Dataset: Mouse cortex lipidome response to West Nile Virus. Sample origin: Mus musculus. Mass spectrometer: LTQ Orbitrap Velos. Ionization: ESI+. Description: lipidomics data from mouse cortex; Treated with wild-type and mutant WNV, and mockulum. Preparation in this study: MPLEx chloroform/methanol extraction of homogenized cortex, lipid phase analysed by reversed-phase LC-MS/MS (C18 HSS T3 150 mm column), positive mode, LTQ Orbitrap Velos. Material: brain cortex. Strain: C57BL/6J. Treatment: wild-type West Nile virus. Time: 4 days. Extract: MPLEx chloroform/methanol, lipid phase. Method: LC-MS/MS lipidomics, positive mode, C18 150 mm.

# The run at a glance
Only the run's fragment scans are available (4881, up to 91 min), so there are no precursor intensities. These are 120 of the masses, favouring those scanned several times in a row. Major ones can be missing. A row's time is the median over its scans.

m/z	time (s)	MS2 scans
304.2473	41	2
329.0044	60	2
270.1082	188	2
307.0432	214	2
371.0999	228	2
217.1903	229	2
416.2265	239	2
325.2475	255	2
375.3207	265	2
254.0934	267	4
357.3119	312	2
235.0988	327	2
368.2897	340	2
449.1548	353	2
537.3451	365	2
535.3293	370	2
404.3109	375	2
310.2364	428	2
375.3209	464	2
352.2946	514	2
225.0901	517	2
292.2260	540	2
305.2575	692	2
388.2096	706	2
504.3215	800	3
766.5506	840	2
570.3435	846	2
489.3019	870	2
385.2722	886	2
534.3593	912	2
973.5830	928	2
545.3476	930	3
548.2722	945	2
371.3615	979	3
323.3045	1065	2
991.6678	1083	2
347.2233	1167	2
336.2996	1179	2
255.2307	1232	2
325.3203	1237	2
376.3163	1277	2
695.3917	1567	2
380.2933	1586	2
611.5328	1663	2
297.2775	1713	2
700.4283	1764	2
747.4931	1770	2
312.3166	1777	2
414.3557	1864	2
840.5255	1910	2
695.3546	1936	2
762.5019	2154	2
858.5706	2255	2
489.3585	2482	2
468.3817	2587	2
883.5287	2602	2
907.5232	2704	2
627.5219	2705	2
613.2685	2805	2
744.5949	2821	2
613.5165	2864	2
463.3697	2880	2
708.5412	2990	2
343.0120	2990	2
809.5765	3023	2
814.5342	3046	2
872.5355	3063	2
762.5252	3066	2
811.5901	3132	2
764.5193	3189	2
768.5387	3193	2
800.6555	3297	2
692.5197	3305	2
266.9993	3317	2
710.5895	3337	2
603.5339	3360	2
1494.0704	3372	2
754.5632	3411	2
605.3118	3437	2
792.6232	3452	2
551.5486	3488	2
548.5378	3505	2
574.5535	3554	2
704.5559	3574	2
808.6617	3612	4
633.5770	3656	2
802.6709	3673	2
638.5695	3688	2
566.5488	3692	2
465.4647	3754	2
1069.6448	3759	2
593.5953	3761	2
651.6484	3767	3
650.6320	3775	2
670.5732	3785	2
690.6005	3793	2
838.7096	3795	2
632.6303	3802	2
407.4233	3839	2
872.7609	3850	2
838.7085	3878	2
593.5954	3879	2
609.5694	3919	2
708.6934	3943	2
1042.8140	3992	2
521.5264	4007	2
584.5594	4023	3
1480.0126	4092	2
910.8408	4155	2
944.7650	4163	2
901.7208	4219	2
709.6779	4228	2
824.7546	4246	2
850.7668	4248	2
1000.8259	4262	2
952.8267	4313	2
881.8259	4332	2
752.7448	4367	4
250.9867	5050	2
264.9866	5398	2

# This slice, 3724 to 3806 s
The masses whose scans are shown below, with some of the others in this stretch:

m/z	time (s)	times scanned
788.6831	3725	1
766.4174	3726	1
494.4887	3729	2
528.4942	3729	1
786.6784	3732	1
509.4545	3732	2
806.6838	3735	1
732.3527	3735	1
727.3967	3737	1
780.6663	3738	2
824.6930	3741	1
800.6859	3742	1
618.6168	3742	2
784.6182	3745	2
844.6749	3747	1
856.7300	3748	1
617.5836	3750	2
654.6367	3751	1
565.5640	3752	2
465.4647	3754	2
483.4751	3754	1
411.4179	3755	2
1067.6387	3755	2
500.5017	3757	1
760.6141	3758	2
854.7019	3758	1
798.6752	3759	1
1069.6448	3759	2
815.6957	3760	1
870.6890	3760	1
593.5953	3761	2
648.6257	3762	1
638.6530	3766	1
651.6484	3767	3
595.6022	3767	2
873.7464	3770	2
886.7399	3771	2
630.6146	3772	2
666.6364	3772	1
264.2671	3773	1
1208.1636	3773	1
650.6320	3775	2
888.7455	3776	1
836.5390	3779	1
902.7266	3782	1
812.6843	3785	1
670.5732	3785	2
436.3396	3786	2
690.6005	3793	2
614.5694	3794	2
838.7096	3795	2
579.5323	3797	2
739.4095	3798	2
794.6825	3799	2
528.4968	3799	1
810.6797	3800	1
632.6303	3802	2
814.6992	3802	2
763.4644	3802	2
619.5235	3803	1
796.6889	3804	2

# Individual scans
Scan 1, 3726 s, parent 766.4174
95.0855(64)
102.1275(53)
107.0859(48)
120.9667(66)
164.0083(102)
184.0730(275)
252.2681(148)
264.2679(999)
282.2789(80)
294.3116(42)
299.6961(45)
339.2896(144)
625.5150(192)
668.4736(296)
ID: By mass alone: 102.1275 C6H16N+, 95.0855 C7H11+.

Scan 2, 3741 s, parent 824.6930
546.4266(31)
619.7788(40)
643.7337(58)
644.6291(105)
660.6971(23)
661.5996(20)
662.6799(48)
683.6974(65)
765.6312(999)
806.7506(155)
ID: Best ion formula, uncertain: C49H94NO8+.

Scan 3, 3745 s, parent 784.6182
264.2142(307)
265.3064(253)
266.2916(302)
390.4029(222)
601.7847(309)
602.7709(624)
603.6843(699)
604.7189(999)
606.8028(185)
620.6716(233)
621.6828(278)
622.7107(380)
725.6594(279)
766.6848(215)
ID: Best ion formula, uncertain: C45H87NO7P+. Much of the strong signal is not assigned to this ion.

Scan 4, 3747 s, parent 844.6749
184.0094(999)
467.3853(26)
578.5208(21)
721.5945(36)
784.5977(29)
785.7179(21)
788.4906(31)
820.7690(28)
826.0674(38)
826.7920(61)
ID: Best ion formula, uncertain: C48H95NO8P+. A better scan would help confirm this.

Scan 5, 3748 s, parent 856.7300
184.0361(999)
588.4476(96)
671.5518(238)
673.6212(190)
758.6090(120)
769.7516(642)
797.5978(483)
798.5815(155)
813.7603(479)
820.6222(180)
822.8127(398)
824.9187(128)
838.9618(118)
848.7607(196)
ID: Best ion formula, uncertain: C54H98NO6+. A better scan would help confirm this.

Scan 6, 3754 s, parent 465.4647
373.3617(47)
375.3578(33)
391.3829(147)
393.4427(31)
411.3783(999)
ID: Best ion formula, uncertain: C31H61O2+. Another ion of the same compound would help confirm this. Much of the strong signal is not assigned to this ion.

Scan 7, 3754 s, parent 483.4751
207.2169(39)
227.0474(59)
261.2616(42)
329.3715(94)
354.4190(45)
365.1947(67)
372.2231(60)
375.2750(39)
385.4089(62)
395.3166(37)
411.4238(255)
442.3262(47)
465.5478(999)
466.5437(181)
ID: Best ion formula, uncertain: C31H63O3+. A better scan would help confirm this.

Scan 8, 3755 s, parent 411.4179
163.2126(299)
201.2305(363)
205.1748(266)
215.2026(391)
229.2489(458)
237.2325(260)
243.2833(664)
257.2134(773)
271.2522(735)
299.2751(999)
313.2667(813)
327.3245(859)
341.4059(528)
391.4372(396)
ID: Best ion formula, uncertain: C27H55O2+. A better scan would help confirm this. Much of the strong signal is not assigned to this ion.

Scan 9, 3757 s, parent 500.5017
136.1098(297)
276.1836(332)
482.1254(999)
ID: Best ion formula, uncertain: C31H66NO3+. Another ion of the same compound would help confirm this.

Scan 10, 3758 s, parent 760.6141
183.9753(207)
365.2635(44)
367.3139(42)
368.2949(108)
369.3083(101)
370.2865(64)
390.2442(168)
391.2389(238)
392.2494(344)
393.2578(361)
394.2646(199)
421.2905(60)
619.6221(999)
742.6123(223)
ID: Likely formula C43H86NO7P ([M+H]+, ion C43H87NO7P+). Likely class: Glycerophospholipids. A better scan would help confirm this.
Annotated peaks:
- 742.6123 = C43H85NO6P+ loss of H2O
- 391.2389 = C23H36O3P+
- 368.2949 = C25H38NO+

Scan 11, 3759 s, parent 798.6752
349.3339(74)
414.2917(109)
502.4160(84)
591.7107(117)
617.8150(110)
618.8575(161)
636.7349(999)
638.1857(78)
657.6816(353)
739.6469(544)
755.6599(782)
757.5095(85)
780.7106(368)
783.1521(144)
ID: Best ion formula, uncertain: C47H92NO8+. A better scan would help confirm this.

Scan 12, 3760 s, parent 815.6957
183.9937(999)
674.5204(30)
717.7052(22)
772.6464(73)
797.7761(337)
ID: Best ion formula, uncertain: C47H96N2O6P+.

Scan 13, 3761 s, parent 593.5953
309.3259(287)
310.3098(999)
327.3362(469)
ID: [M+H]+ of C38H76N2O2; probably CCCCCCCCCCCCCCCCCC(=O)NCCNC(=O)CCCCCCCCCCCCCCCCC or a near isomer. Likely class: Fatty Acyls.
Annotated peaks:
- 327.3362 = C20H43N2O+
- 310.3098 = C20H40NO+
- 309.3259 = C20H41N2+

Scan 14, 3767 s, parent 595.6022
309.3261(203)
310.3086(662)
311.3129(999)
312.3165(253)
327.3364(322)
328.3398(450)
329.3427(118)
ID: Best ion formula, uncertain: C38H77N2O2+. What was isolated is the M+2 isotope of that ion.

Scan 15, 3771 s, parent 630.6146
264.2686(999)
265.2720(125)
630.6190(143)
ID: Likely formula C42H81NO3 ([M+H-H2O]+, ion C42H80NO2+). Likely class: Sphingolipids.
Annotated peaks:
- 630.6190 = precursor
- 264.2686 = C18H34N+

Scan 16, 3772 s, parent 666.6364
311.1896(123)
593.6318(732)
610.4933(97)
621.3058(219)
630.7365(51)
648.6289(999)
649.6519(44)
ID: Likely the lipid Cer 42:1;O3 (C42H83NO4, [M+H]+).

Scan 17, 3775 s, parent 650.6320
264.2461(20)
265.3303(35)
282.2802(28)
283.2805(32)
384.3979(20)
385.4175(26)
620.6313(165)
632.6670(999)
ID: Reads as inorganic or metal-containing ion. A better scan would help confirm this.

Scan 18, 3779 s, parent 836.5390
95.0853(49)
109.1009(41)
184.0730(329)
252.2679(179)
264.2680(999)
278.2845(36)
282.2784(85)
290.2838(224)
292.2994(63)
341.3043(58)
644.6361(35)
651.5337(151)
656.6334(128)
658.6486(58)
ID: Likely the lipid PS 40:6 (C46H78NO10P, [M+H]+).
Annotated peaks:
- 341.3043 = C21H41O3+
- 292.2994 = C20H38N+
- 290.2838 = C20H36N+
- 282.2784 = C18H36NO+
- 264.2680 = C18H34N+
- 252.2679 = C17H34N+
- 184.0730 = C5H15NO4P+
- 109.1009 = C8H13+
- 95.0853 = C7H11+

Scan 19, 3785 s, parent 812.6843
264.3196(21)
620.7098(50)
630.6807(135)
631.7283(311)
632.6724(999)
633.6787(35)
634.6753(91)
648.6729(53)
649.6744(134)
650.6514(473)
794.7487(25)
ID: Best ion formula, uncertain: C48H92NO8+. What was isolated is the M+2 isotope of that ion.

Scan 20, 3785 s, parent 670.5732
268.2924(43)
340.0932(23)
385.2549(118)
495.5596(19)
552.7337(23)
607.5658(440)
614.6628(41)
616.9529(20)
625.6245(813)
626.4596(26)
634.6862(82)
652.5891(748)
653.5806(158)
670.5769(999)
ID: Reads as inorganic or metal-containing ion.

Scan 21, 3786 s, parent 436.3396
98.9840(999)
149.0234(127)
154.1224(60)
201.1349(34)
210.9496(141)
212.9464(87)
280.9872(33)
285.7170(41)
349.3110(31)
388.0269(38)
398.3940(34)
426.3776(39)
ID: Best ion formula, uncertain: C26H46NO4+. A better scan would help confirm this. Much of the strong signal is not assigned to this ion.

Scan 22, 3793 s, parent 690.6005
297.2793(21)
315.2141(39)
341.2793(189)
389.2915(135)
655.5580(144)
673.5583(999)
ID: Best ion formula, uncertain: C43H80NO5+.

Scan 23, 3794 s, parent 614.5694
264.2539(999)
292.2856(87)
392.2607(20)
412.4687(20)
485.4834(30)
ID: Best ion formula, uncertain: C37H76NO5+. A better scan would help confirm this. Much of the strong signal is not assigned to this ion.

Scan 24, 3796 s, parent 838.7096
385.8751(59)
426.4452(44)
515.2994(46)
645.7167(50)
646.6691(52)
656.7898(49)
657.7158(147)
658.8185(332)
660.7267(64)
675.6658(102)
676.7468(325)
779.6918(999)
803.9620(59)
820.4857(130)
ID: The ion is C50H96NO8+. A better scan would help confirm this.

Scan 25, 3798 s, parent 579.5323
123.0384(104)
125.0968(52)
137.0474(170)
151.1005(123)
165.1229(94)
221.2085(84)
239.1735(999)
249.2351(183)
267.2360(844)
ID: The ion is C37H71O4+. A better scan would help confirm this.

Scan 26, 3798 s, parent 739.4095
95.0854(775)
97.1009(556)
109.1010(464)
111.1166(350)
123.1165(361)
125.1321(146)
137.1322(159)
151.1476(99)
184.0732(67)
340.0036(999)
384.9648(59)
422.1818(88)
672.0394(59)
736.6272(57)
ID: By mass alone: 151.1476 C11H19+, 137.1322 C10H17+, 125.1321 C9H17+, 123.1165 C9H15+, 111.1166 C8H15+, 109.1010 C8H13+, 97.1009 C7H13+, 95.0854 C7H11+.

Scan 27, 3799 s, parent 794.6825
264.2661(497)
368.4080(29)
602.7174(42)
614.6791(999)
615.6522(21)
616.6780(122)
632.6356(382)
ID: Best ion formula, uncertain: C48H92NO7+.

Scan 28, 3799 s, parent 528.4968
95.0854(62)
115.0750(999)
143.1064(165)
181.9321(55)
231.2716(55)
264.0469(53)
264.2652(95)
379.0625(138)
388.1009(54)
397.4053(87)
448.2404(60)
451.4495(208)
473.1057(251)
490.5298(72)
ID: By mass alone: 143.1064 C8H15O2+, 115.0750 C6H11O2+, 95.0854 C7H11+. Formula candidates: C32H66NO4+, score 0.42.

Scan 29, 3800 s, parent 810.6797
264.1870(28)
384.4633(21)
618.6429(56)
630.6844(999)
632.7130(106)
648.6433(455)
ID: Best ion formula, uncertain: C48H92NO8+. A better scan would help confirm this.

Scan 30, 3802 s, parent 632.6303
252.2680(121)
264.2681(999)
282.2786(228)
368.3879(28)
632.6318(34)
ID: The ion is C42H82NO2+. Likely class: Sphingolipids.
Annotated peaks:
- 632.6318 = precursor
- 282.2786 = C18H36NO+
- 264.2681 = C18H34N+
- 252.2680 = C17H34N+

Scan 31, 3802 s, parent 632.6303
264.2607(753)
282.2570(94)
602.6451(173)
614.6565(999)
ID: The ion is C42H82NO2+. A better scan would help confirm this. Much of the strong signal is not assigned to this ion.

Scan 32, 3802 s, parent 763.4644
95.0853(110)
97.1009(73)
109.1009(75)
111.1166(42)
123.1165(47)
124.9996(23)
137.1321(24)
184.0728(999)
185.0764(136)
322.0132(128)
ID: By mass alone: 109.1009 C8H13+, 97.1009 C7H13+, 95.0853 C7H11+.

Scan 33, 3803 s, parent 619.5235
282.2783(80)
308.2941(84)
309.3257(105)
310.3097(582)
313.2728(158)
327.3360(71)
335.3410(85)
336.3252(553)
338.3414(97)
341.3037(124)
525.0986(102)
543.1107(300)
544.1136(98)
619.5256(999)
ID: Best ion formula, uncertain: C37H72NaO5+. A better scan would help confirm this.

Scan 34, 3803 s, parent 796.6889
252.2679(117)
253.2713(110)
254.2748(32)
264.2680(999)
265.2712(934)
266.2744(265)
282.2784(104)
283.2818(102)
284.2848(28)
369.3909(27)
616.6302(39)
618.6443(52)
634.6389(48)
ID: Best ion formula, uncertain: C48H92NO7+. What was isolated is the M+2 isotope of that ion.

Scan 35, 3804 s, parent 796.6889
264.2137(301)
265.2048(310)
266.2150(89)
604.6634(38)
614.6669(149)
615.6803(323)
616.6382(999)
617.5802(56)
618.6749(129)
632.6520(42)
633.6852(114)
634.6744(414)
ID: Best ion formula, uncertain: C48H92NO7+. What was isolated is the M+2 isotope of that ion.

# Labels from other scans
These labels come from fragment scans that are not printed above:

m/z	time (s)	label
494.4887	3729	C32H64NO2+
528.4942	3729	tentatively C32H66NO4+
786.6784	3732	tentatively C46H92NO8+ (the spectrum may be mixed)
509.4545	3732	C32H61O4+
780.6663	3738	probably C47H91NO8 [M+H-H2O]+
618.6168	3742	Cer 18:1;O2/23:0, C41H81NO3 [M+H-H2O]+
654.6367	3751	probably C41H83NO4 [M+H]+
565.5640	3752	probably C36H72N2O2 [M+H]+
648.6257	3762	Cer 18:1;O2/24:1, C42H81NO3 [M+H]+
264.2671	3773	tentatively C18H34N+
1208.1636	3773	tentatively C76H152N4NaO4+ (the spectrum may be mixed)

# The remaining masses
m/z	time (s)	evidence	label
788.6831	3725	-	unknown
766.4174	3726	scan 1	unknown
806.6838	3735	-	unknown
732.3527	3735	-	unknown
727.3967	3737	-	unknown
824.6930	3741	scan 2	tentatively C49H94NO8+
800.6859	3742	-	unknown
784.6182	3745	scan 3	tentatively C45H87NO7P+ (the spectrum may be mixed)
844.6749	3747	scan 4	tentatively C48H95NO8P+
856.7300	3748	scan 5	tentatively C54H98NO6+
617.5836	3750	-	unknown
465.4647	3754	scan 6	tentatively C31H61O2+ (the spectrum may be mixed)
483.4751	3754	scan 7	tentatively C31H63O3+
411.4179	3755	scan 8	tentatively C27H55O2+ (the spectrum may be mixed)
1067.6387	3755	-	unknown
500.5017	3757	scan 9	tentatively C31H66NO3+
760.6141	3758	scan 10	probably C43H86NO7P [M+H]+
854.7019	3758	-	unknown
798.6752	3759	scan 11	tentatively C47H92NO8+
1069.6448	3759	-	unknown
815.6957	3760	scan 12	tentatively C47H96N2O6P+
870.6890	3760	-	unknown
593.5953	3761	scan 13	likely CCCCCCCCCCCCCCCCCC(=O)NCCNC(=O)CCCCCCCCCCCCCCCCC or an isomer, C38H76N2O2 [M+H]+, usually a lab contaminant
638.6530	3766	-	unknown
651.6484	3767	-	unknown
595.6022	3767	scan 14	perhaps an isotope peak of C38H77N2O2+
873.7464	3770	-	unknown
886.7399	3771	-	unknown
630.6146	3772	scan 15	probably C42H81NO3 [M+H-H2O]+
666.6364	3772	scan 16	likely Cer 42:1;O3, C42H83NO4 [M+H]+
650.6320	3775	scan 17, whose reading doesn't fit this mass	unknown
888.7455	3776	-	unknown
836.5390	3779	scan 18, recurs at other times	likely PS 40:6, C46H78NO10P [M+H]+ (perhaps background, or a peak's tail)
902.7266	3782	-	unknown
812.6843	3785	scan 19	perhaps an isotope peak of C48H92NO8+
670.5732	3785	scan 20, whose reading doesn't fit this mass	unknown
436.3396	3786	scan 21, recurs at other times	tentatively C26H46NO4+ (the spectrum may be mixed) (perhaps background, or a peak's tail)
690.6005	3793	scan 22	tentatively C43H80NO5+
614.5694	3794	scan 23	tentatively C37H76NO5+ (the spectrum may be mixed)
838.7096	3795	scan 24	probably C50H96NO8+
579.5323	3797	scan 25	probably C37H71O4+
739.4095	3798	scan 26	unknown
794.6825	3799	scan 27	tentatively C48H92NO7+
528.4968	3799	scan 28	unknown
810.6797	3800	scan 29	tentatively C48H92NO8+
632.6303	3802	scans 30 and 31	C42H82NO2+
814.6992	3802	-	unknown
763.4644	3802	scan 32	unknown
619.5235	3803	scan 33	tentatively C37H72NaO5+
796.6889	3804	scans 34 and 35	perhaps an isotope peak of C48H92NO7+